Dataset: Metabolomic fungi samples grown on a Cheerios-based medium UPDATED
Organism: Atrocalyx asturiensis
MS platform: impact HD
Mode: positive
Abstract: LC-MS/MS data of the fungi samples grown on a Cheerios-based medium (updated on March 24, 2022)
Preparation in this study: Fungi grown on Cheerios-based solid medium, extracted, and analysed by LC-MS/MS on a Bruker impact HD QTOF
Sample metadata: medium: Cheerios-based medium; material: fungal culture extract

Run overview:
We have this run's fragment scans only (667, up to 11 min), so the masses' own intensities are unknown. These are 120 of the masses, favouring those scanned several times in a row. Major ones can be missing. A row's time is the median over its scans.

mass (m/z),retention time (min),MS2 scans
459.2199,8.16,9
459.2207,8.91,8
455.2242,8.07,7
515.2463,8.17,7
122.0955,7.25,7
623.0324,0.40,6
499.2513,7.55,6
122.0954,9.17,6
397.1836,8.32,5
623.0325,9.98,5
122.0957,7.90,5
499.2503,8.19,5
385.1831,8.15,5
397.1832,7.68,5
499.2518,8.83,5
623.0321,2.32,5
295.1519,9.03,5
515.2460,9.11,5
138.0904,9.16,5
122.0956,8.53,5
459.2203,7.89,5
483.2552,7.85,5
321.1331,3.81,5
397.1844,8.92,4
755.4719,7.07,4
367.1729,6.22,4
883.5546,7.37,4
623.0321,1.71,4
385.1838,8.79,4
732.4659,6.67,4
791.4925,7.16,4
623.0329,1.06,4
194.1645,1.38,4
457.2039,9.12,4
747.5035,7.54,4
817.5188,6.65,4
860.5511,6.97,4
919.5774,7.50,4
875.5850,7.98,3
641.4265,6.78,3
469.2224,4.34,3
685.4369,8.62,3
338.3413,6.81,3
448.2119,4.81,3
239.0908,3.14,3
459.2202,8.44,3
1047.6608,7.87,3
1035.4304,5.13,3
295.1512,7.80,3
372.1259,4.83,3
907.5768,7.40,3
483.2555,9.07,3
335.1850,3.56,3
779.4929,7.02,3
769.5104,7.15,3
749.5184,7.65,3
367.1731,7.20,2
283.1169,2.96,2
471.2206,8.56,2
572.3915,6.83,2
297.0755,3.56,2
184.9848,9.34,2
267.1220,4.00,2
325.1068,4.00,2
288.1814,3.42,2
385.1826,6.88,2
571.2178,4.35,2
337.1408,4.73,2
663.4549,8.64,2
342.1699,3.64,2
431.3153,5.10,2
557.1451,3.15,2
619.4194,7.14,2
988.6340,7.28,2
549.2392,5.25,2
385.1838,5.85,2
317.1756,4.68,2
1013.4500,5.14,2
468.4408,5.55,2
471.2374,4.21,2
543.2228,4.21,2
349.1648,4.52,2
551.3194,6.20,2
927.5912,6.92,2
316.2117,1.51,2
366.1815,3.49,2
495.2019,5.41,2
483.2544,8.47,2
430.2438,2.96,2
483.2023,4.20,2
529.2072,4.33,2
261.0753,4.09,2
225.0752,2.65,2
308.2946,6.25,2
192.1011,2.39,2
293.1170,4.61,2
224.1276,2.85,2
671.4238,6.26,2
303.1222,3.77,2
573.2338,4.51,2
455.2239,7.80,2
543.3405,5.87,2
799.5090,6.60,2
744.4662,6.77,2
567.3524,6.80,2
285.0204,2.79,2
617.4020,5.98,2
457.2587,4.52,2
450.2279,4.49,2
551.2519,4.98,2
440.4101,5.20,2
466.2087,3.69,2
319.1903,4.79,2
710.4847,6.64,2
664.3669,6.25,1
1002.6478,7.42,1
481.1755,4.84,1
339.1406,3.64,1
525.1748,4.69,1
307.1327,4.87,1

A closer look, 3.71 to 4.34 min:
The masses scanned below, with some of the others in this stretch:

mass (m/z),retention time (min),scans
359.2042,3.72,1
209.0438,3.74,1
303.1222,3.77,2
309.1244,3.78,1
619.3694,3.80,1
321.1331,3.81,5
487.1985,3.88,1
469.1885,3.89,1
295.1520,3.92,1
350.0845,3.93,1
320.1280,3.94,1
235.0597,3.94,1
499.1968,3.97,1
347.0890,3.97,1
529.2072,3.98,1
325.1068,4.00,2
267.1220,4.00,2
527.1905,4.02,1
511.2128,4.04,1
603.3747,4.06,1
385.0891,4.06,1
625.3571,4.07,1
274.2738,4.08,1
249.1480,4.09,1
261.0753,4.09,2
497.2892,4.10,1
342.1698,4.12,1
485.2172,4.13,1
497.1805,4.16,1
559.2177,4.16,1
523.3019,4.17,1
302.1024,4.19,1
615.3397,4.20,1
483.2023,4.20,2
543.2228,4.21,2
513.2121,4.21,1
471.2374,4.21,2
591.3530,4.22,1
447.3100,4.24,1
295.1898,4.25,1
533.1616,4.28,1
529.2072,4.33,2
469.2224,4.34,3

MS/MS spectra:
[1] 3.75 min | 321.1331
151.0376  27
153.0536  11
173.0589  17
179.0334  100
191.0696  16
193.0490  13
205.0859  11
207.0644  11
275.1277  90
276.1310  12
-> C17H21O6+; most likely C17H20O6 as [M+H]+. No structure assigned.
Peak formulas, by exact mass:
- 275.1277 C16H19O4+
- 207.0644 C11H11O4+
- 205.0859 C12H13O3+
- 193.0490 C10H9O4+
- 191.0696 C11H11O3+
- 179.0334 C9H7O4+
- 173.0589 C11H9O2+
- 153.0536 C8H9O3+
- 151.0376 C8H7O3+

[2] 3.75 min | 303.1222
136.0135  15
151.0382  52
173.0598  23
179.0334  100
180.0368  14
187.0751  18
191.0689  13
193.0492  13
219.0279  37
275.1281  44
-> Appears at about the same time as scan 1, and the two masses fit one molecule, C17H20O6, as [M+H]+ there and [M+H-H2O]+ here. That would make the ion C17H19O5+.
Peak formulas, by exact mass:
- 275.1281 C16H19O4+
- 219.0279 C11H7O5+
- 193.0492 C10H9O4+
- 191.0689 C11H11O3+
- 187.0751 C12H11O2+
- 179.0334 C9H7O4+
- 173.0598 C11H9O2+
- 151.0382 C8H7O3+
- 136.0135 C7H4O3+•

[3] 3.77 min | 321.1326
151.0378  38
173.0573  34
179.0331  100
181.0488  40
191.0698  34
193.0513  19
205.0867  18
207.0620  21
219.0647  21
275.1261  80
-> C17H21O6+; most likely C17H20O6 as [M+H]+. No structure assigned.
Peak formulas, by exact mass:
- 275.1261 C16H19O4+
- 219.0647 C12H11O4+
- 191.0698 C11H11O3+
- 181.0488 C9H9O4+
- 179.0331 C9H7O4+
- 173.0573 C11H9O2+
- 151.0378 C8H7O3+

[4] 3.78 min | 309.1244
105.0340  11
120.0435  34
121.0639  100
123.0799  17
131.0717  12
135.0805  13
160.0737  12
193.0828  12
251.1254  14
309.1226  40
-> [M+H]+ of C18H16N2O3; best candidate, uncertain: 4'-methoxydehydrocyclopeptine, COc1ccc(C=C2C(=O)Nc3ccccc3C(=O)N2C)cc1. Likely class: Benzodiazepines. This scan alone may not settle the call.
Possible structures for C18H16N2O3 [M+H]+ (probability):
- 4'-methoxydehydrocyclopeptine, COc1ccc(C=C2C(=O)Nc3ccccc3C(=O)N2C)cc1 (59%)
- other (41%)
Peak formulas, by exact mass:
- 309.1226 C18H17N2O3+ precursor
- 160.0737 C10H10NO+
- 135.0805 C9H11O+
- 131.0717 C9H9N+•
- 123.0799 C8H11O+
- 121.0639 C8H9O+
- 120.0435 C7H6NO+
- 105.0340 C7H5O+

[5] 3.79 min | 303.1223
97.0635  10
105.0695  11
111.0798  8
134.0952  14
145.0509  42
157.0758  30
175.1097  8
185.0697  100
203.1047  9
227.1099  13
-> Elutes with scan 1, and together they fit one molecule, C17H20O6, as [M+H]+ there and [M+H-H2O]+ here. So this ion is probably C17H19O5+.

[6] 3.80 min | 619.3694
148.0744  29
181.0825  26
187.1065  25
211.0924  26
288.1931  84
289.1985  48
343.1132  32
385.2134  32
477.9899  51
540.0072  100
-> Unassigned.

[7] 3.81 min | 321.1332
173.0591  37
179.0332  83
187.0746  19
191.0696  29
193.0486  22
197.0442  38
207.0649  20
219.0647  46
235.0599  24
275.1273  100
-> C17H21O6+; most likely C17H20O6 as [M+H]+. No structure assigned.
Peak formulas, by exact mass:
- 275.1273 C16H19O4+
- 235.0599 C12H11O5+
- 219.0647 C12H11O4+
- 207.0649 C11H11O4+
- 197.0442 C9H9O5+
- 193.0486 C10H9O4+
- 191.0696 C11H11O3+
- 187.0746 C12H11O2+
- 179.0332 C9H7O4+
- 173.0591 C11H9O2+

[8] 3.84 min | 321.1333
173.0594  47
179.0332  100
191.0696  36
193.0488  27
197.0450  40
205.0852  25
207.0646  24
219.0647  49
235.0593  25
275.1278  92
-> C17H21O6+; most likely C17H20O6 as [M+H]+. No structure assigned.
Peak formulas, by exact mass:
- 275.1278 C16H19O4+
- 235.0593 C12H11O5+
- 219.0647 C12H11O4+
- 207.0646 C11H11O4+
- 205.0852 C12H13O3+
- 193.0488 C10H9O4+
- 191.0696 C11H11O3+
- 179.0332 C9H7O4+
- 173.0594 C11H9O2+

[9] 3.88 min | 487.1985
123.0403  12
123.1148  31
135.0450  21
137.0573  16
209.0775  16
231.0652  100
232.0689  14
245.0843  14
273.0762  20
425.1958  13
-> Unknown.

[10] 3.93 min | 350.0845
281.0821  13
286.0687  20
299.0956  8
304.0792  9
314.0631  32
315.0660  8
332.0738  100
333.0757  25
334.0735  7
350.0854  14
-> Tentative formulas, best first: C20H16NO3S+ 0.41. Mass differences fit 2 H2O to 314.0631.

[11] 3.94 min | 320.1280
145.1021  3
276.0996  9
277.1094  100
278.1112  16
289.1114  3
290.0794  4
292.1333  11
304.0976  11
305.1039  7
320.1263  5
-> Ion formula probably C20H18NO3+.
Peak formulas, by exact mass:
- 320.1263 C20H18NO3+ precursor
- 292.1333 C19H18NO2+
- 277.1094 C18H15NO2+•
- 276.0996 C18H14NO2+

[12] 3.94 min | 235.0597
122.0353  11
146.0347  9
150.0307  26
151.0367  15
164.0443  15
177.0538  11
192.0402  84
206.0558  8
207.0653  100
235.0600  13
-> C12H11O5+; most likely C12H10O5 as [M+H]+. No structure assigned.
Peak formulas, by exact mass:
- 235.0600 C12H11O5+ precursor
- 207.0653 C11H11O4+
- 192.0402 C10H8O4+•
- 177.0538 C10H9O3+
- 150.0307 C8H6O3+•
- 122.0353 C7H6O2+•

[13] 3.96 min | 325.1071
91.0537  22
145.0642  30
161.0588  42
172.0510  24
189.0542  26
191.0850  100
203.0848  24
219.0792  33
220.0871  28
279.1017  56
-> Ion formula C19H17O5+; adduct and structure open.
Peak formulas, by exact mass:
- 279.1017 C18H15O3+
- 220.0871 C16H12O+•
- 219.0792 C16H11O+
- 203.0848 C16H11+
- 191.0850 C15H11+
- 189.0542 C11H9O3+
- 172.0510 C11H8O2+•
- 161.0588 C10H9O2+
- 145.0642 C10H9O+
- 91.0537 C7H7+

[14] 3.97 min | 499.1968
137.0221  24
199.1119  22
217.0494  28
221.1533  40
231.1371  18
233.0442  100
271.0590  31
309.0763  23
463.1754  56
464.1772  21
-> Tentative formulas, best first: C24H35O9S+ 0.17; C28H27N4O5+ 0.14.

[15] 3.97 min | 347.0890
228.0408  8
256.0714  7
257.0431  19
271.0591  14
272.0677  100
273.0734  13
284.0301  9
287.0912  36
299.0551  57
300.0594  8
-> C19H16NaO5+; most likely C19H16O5 as [M+Na]+. No structure assigned. Another ion of the same compound would help confirm this.
Peak formulas, by exact mass:
- 287.0912 C16H15O5+
- 272.0677 C15H12O5+•
- 271.0591 C15H11O5+
- 257.0431 C14H9O5+

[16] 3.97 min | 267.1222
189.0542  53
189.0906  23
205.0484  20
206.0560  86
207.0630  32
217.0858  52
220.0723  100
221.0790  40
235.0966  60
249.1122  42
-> Ion formula C14H19O5+; adduct and structure open.
Peak formulas, by exact mass:
- 249.1122 C14H17O4+
- 235.0966 C13H15O4+
- 221.0790 C12H13O4+
- 220.0723 C12H12O4+•
- 217.0858 C13H13O3+
- 207.0630 C11H11O4+
- 206.0560 C11H10O4+•
- 205.0484 C11H9O4+
- 189.0906 C12H13O2+
- 189.0542 C11H9O3+

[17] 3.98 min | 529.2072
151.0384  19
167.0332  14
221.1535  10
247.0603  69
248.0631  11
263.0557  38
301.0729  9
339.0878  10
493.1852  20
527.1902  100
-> Ion formula probably C28H33O10+. This scan alone may not settle the call.

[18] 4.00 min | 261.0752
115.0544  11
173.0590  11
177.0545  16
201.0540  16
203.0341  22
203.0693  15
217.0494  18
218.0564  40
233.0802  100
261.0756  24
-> Ion formula C14H13O5+; adduct and structure open.
Peak formulas, by exact mass:
- 261.0756 C14H13O5+ precursor
- 233.0802 C13H13O4+
- 218.0564 C12H10O4+•
- 217.0494 C12H9O4+
- 203.0693 C12H11O3+
- 203.0341 C11H7O4+
- 201.0540 C12H9O3+
- 177.0545 C10H9O3+
- 173.0590 C11H9O2+
- 115.0544 C9H7+

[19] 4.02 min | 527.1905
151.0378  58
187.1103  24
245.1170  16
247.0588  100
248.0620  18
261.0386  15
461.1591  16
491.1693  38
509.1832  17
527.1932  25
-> Level 4: C28H31O10+.
Peak formulas, by exact mass:
- 527.1932 C28H31O10+ precursor
- 491.1693 C28H27O8+
- 461.1591 C27H25O7+
- 261.0386 C13H9O6+
- 247.0588 C13H11O5+
- 245.1170 C15H17O3+
- 187.1103 C13H15O+
- 151.0378 C8H7O3+

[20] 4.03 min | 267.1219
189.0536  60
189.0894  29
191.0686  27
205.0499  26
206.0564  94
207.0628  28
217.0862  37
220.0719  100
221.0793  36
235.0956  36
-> Ion formula C14H19O5+; adduct and structure open.
Peak formulas, by exact mass:
- 235.0956 C13H15O4+
- 221.0793 C12H13O4+
- 220.0719 C12H12O4+•
- 207.0628 C11H11O4+
- 206.0564 C11H10O4+•
- 191.0686 C11H11O3+
- 189.0894 C12H13O2+
- 189.0536 C11H9O3+

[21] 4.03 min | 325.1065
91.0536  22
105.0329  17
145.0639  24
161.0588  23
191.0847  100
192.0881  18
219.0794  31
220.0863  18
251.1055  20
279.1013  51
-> Elutes with scan 15, and the two masses fit one molecule, C19H16O5, as [M+Na]+ there and [M+H]+ here. The ion is then C19H17O5+.
Peak formulas, by exact mass:
- 279.1013 C18H15O3+
- 251.1055 C17H15O2+
- 220.0863 C16H12O+•
- 219.0794 C16H11O+
- 191.0847 C15H11+
- 161.0588 C10H9O2+
- 145.0639 C10H9O+
- 105.0329 C7H5O+
- 91.0536 C7H7+

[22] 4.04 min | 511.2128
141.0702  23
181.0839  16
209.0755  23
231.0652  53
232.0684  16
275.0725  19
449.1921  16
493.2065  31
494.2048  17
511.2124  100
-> Fragments with one fitting formula: 141.0702 C11H9+.

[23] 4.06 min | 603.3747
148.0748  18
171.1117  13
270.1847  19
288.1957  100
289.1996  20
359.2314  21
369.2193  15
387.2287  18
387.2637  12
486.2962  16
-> Tentative formulas, best first: C37H51N2O5+ 0.09.

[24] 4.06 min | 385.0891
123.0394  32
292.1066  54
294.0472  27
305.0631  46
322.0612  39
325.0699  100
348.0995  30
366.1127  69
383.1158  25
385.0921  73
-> Ion formula probably C18H18NaO8+.

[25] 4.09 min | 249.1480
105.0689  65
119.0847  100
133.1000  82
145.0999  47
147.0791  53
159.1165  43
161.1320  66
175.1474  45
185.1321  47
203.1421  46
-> Ion formula C15H21O3+; adduct and structure open. Likely class: Prenol lipids.
Peak formulas, by exact mass:
- 203.1421 C14H19O+
- 185.1321 C14H17+
- 175.1474 C13H19+
- 161.1320 C12H17+
- 159.1165 C12H15+
- 147.0791 C10H11O+
- 145.0999 C11H13+
- 133.1000 C10H13+
- 119.0847 C9H11+
- 105.0689 C8H9+

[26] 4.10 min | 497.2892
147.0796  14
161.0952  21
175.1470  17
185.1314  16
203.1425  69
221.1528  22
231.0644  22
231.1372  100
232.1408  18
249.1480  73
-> Ion formula C30H41O6+; adduct and structure open.
Peak formulas, by exact mass:
- 249.1480 C15H21O3+
- 231.1372 C15H19O2+
- 231.0644 C13H11O4+
- 221.1528 C14H21O2+
- 203.1425 C14H19O+
- 185.1314 C14H17+
- 175.1470 C13H19+
- 161.0952 C11H13O+
- 147.0796 C10H11O+

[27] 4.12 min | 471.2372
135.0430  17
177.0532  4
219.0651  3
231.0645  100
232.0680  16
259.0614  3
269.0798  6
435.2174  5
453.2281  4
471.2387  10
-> C27H35O7+; most likely C27H34O7 as [M+H]+. No structure assigned. Likely class: Naphthopyrans.
Possible structures for C27H34O7 [M+H]+ (probability):
- Arigsugacin I, COc1ccc(-c2cc3c(c(=O)o2)CC2(O)C(C)(CCC4(O)C(C)(C)C(O)CCC24C)O3)cc1 (6%)
- COc1ccc(-c2cc3c(c(=O)o2)C(O)C2C(C)(CCC4(O)C(C)(C)C(O)CCC24C)O3)cc1 (in silico) (4%)
- other (90%)
Peak formulas, by exact mass:
- 471.2387 C27H35O7+ precursor
- 269.0798 C16H13O4+
- 231.0645 C13H11O4+
- 177.0532 C10H9O3+
- 135.0430 C8H7O2+

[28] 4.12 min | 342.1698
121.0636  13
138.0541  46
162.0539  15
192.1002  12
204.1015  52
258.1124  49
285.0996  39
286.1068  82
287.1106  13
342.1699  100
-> Ion formula C20H24NO4+; adduct and structure open.
Peak formulas, by exact mass:
- 342.1699 C20H24NO4+ precursor
- 286.1068 C16H16NO4+
- 285.0996 C16H15NO4+•
- 258.1124 C15H16NO3+
- 204.1015 C12H14NO2+
- 192.1002 C11H14NO2+
- 162.0539 C9H8NO2+
- 138.0541 C7H8NO2+
- 121.0636 C8H9O+

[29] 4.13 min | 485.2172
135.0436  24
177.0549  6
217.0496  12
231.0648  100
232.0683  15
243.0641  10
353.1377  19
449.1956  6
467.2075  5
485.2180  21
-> C27H33O8+; most likely C27H32O8 as [M+H]+. No structure assigned.
Possible structures for C27H32O8 [M+H]+ (probability):
- Arisugacin O, COc1ccc(-c2cc3c(c(=O)o2)CC2(O)C(C)(CCC4(O)C(C)(C)C(O)CC(=O)C24C)O3)cc1 (16%)
- Isoterreulactone A, COc1ccc(-c2cc3c(c(=O)o2)CC2(O)C(C)(CCC4(O)C(C)(C)OC(=O)CCC42C)O3)cc1 (7%)
- COc1ccc(-c2cc3c(c(=O)o2)CC2C(C)(CCC4(O)C(C)(C)OC(=O)C(O)CC24C)O3)cc1 (3%)
- other (74%)
Peak formulas, by exact mass:
- 485.2180 C27H33O8+ precursor
- 449.1956 C27H29O6+
- 353.1377 C21H21O5+
- 243.0641 C14H11O4+
- 231.0648 C13H11O4+
- 217.0496 C12H9O4+
- 135.0436 C8H7O2+

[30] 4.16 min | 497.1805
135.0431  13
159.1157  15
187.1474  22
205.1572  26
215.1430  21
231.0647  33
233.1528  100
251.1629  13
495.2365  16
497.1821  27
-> Tentative formulas, best first: C27H29O9+ 0.49. Fragments with one fitting formula: 159.1157 C12H15+.

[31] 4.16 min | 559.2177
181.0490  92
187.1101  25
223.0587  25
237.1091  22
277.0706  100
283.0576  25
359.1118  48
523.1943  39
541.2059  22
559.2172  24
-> Ion formula probably C29H35O11+.
Peak formulas, by exact mass:
- 559.2172 C29H35O11+ precursor
- 541.2059 C29H33O10+
- 523.1943 C29H31O9+
- 359.1118 C19H19O7+
- 283.0576 C16H11O5+
- 277.0706 C14H13O6+
- 237.1091 C13H17O4+
- 223.0587 C11H11O5+
- 187.1101 C13H15O+
- 181.0490 C9H9O4+

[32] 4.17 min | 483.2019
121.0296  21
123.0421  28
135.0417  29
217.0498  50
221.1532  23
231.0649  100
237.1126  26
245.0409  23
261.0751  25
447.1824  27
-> Unknown.

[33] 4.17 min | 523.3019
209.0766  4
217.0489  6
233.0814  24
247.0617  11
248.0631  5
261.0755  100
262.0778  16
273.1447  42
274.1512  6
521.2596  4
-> Ion formula probably C30H44NaO6+. Another ion of the same compound would help confirm this.
Peak formulas, by exact mass:
- 261.0755 C14H13O5+
- 217.0489 C12H9O4+

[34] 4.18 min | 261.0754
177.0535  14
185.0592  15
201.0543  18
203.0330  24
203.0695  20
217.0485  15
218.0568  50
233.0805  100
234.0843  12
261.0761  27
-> Ion formula C14H13O5+; adduct and structure open.
Peak formulas, by exact mass:
- 261.0761 C14H13O5+ precursor
- 233.0805 C13H13O4+
- 218.0568 C12H10O4+•
- 217.0485 C12H9O4+
- 203.0695 C12H11O3+
- 203.0330 C11H7O4+
- 201.0543 C12H9O3+
- 185.0592 C12H9O2+
- 177.0535 C10H9O3+

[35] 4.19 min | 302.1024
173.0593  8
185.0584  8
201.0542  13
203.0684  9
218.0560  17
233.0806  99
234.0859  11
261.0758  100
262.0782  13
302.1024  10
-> Level 4: C16H15NO5 | [M+H]+.
Peak formulas, by exact mass:
- 302.1024 C16H16NO5+ precursor
- 261.0758 C14H13O5+
- 233.0806 C13H13O4+
- 218.0560 C12H10O4+•
- 203.0684 C12H11O3+
- 201.0542 C12H9O3+
- 185.0584 C12H9O2+
- 173.0593 C11H9O2+

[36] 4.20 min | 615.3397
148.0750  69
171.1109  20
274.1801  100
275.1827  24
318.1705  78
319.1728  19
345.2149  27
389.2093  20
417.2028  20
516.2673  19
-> Ion formula probably C32H47N4O8+.
Peak formulas, by exact mass:
- 516.2673 C27H38N3O7+
- 389.2093 C26H29O3+
- 345.2149 C20H29N2O3+
- 318.1705 C21H22N2O+•
- 274.1801 C17H24NO2+
- 171.1109 C8H15N2O2+
- 148.0750 C9H10NO+

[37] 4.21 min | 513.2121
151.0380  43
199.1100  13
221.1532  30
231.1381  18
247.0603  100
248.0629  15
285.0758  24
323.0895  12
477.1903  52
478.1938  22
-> Ion formula probably C28H33O9+. This scan alone may not settle the call.
Possible structures for C28H32O9 [M+H]+ (probability):
- Bisvertinolone, CC=CC=CC(=O)C1=C(O)C2(C)C3C(C(=O)C=CC=CC)=C(O)C(C)=C(O)C3(C)OC2(O)C(C)(O)C1=O (24%)
- other (76%)
Peak formulas, by exact mass:
- 477.1903 C28H29O7+
- 323.0895 C19H15O5+
- 285.0758 C16H13O5+
- 247.0603 C13H11O5+
- 231.1381 C15H19O2+
- 221.1532 C14H21O2+
- 199.1100 C14H15O+
- 151.0380 C8H7O3+

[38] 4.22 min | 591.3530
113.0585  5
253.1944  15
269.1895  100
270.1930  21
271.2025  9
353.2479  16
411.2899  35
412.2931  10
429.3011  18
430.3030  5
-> C33H51O9+; most likely C33H50O9 as [M+H]+. No structure assigned.
Peak formulas, by exact mass:
- 411.2899 C20H43O8+
- 353.2479 C24H33O2+
- 271.2025 C19H27O+
- 269.1895 C19H25O+
- 253.1944 C19H25+
- 113.0585 C6H9O2+

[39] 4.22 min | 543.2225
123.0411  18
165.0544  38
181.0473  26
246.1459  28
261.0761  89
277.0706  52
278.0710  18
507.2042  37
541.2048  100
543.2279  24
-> Unassigned.

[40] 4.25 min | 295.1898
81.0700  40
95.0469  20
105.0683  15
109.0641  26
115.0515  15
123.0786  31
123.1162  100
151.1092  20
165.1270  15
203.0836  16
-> [M+H]+ of C17H26O4; best candidate, uncertain: CCC(C)=CC(C)=CCC(=O)C1CCC(O)C(C)(O)C1=O.
Possible structures for C17H26O4 [M+H]+ (probability):
- CCC(C)=CC(C)=CCC(=O)C1CCC(O)C(C)(O)C1=O (51%)
- other (49%)
Peak formulas, by exact mass:
- 165.1270 C11H17O+
- 123.1162 C9H15+
- 123.0786 C8H11O+
- 109.0641 C7H9O+
- 105.0683 C8H9+
- 81.0700 C6H9+

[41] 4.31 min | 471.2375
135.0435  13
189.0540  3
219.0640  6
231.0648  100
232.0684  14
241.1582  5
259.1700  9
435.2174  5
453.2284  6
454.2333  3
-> C27H35O7+; most likely C27H34O7 as [M+H]+. No structure assigned. Likely class: Naphthopyrans.
Possible structures for C27H34O7 [M+H]+ (probability):
- Arigsugacin I, COc1ccc(-c2cc3c(c(=O)o2)CC2(O)C(C)(CCC4(O)C(C)(C)C(O)CCC24C)O3)cc1 (6%)
- COc1ccc(-c2cc3c(c(=O)o2)C(O)C2C(C)(CCC4(O)C(C)(C)C(O)CCC24C)O3)cc1 (in silico) (4%)
- other (90%)
Peak formulas, by exact mass:
- 241.1582 C17H21O+
- 231.0648 C13H11O4+
- 219.0640 C12H11O4+
- 135.0435 C8H7O2+

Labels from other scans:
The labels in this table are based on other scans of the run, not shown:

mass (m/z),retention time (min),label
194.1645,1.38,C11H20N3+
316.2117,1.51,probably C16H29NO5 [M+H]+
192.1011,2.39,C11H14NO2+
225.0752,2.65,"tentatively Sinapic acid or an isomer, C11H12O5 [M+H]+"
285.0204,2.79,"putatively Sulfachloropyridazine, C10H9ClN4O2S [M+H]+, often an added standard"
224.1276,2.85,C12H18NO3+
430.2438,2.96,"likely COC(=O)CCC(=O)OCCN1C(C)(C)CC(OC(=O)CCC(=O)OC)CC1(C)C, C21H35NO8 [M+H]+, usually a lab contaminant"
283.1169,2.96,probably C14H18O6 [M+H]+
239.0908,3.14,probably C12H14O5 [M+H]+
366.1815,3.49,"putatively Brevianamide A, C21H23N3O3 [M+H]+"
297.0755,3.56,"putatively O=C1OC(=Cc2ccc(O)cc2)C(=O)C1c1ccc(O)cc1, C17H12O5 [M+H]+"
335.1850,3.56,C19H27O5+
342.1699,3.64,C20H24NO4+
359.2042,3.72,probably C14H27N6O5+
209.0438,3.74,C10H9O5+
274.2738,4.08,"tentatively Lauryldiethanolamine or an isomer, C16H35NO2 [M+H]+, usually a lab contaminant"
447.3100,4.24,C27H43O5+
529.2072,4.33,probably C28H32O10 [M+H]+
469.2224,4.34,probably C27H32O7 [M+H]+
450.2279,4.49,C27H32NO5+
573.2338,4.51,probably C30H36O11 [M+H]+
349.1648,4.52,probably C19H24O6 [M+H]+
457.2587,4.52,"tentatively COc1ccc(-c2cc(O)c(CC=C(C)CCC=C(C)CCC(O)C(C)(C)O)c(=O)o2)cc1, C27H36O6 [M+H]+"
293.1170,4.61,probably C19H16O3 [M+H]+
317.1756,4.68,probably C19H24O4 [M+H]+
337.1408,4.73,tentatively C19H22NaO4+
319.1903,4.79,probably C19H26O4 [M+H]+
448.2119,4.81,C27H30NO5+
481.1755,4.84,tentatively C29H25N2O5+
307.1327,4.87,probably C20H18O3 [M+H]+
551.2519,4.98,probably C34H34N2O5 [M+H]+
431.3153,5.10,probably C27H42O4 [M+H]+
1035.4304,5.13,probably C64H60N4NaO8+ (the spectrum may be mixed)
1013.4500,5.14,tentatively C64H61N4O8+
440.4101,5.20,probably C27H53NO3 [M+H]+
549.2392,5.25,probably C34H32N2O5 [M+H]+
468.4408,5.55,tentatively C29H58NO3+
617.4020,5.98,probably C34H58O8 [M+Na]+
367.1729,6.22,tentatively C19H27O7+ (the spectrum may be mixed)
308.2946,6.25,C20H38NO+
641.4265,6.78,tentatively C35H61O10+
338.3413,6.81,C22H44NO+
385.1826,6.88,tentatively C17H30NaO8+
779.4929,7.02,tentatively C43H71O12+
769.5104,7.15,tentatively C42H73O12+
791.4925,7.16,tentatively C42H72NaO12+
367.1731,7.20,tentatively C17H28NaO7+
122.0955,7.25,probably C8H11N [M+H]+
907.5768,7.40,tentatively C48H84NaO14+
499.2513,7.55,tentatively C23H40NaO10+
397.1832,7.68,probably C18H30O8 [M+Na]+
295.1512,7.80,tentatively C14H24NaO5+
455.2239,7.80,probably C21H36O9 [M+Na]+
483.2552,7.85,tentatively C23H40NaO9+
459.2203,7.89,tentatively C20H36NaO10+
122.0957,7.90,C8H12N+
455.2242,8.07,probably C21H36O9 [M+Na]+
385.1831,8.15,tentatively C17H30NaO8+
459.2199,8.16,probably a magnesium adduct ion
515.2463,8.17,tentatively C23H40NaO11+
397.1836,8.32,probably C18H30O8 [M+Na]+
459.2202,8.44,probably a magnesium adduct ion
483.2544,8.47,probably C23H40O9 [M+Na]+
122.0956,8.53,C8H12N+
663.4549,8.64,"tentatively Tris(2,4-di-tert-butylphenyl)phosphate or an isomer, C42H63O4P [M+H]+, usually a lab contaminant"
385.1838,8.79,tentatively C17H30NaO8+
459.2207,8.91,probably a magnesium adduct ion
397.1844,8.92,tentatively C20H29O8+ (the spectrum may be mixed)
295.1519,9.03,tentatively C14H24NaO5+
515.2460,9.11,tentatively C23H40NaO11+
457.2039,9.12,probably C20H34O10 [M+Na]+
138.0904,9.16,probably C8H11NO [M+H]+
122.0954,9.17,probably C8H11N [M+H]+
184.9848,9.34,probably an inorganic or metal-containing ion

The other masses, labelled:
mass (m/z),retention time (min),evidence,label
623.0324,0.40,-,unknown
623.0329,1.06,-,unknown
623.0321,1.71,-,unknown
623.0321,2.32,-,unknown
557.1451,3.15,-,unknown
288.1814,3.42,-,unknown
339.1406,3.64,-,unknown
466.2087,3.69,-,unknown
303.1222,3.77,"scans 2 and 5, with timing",probably [M+H-H2O]+ of the molecule that gives 321.1331 (C17H20O6)
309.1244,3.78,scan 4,"tentatively 4'-methoxydehydrocyclopeptine, C18H16N2O3 [M+H]+"
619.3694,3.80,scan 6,unknown
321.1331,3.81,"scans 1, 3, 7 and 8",probably C17H20O6 [M+H]+
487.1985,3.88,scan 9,unknown
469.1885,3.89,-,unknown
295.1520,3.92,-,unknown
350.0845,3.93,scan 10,unknown
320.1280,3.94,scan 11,tentatively C20H18NO3+
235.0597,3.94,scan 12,probably C12H10O5 [M+H]+
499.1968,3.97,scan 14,unknown
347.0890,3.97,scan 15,probably C19H16O5 [M+Na]+
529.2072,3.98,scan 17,tentatively C28H33O10+
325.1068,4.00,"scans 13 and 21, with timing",probably [M+H]+ of the molecule that gives 347.0890 (C19H16O5)
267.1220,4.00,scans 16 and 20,C14H19O5+
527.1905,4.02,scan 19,C28H31O10+
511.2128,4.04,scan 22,unknown
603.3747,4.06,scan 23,unknown
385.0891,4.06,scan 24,tentatively C18H18NaO8+
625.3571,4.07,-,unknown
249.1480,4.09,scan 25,C15H21O3+
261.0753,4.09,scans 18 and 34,C14H13O5+
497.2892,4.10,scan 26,C30H41O6+
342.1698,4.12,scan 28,C20H24NO4+
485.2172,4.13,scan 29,probably C27H32O8 [M+H]+
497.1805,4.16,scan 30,unknown
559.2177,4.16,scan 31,tentatively C29H35O11+
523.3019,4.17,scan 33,tentatively C30H44NaO6+
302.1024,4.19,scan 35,probably C16H15NO5 [M+H]+
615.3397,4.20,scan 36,tentatively C32H47N4O8+
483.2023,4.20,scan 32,unknown
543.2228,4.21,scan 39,unknown
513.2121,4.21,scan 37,tentatively C28H33O9+
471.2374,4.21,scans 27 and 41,probably C27H34O7 [M+H]+
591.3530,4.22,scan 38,probably C33H50O9 [M+H]+
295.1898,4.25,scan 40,"tentatively CCC(C)=CC(C)=CCC(=O)C1CCC(O)C(C)(O)C1=O, C17H26O4 [M+H]+"
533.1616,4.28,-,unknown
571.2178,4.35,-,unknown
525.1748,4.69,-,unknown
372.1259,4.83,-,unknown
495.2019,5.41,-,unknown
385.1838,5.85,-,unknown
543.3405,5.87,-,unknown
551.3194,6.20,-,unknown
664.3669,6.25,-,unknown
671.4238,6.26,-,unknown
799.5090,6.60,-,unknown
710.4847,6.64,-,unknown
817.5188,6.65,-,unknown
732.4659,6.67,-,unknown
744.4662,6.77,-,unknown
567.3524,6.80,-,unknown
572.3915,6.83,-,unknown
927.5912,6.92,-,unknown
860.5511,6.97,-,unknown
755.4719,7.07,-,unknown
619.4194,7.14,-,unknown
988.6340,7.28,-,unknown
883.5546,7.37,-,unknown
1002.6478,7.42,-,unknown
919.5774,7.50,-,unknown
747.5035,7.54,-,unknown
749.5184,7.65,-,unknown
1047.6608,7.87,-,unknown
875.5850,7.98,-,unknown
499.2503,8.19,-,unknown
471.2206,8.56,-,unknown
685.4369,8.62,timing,"probably [M+Na]+ of the molecule that gives 663.4549 (tentatively Tris(2,4-di-tert-butylphenyl)phosphate or an isomer), usually a lab contaminant"
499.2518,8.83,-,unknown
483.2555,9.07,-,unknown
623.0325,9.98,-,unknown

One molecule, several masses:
- At 3.81 min, 2 masses probably come from one molecule, C17H20O6: 321.1331 [M+H]+ and 303.1222 [M+H-H2O]+.
- At 3.97 min, 2 masses probably come from one molecule, C19H16O5: 347.0890 [M+Na]+ and 325.1068 [M+H]+.
- At 8.64 min, 2 masses probably come from one molecule, tentatively Tris(2,4-di-tert-butylphenyl)phosphate or an isomer (C42H63O4P), usually a lab contaminant: 663.4549 [M+H]+ and 685.4369 [M+Na]+.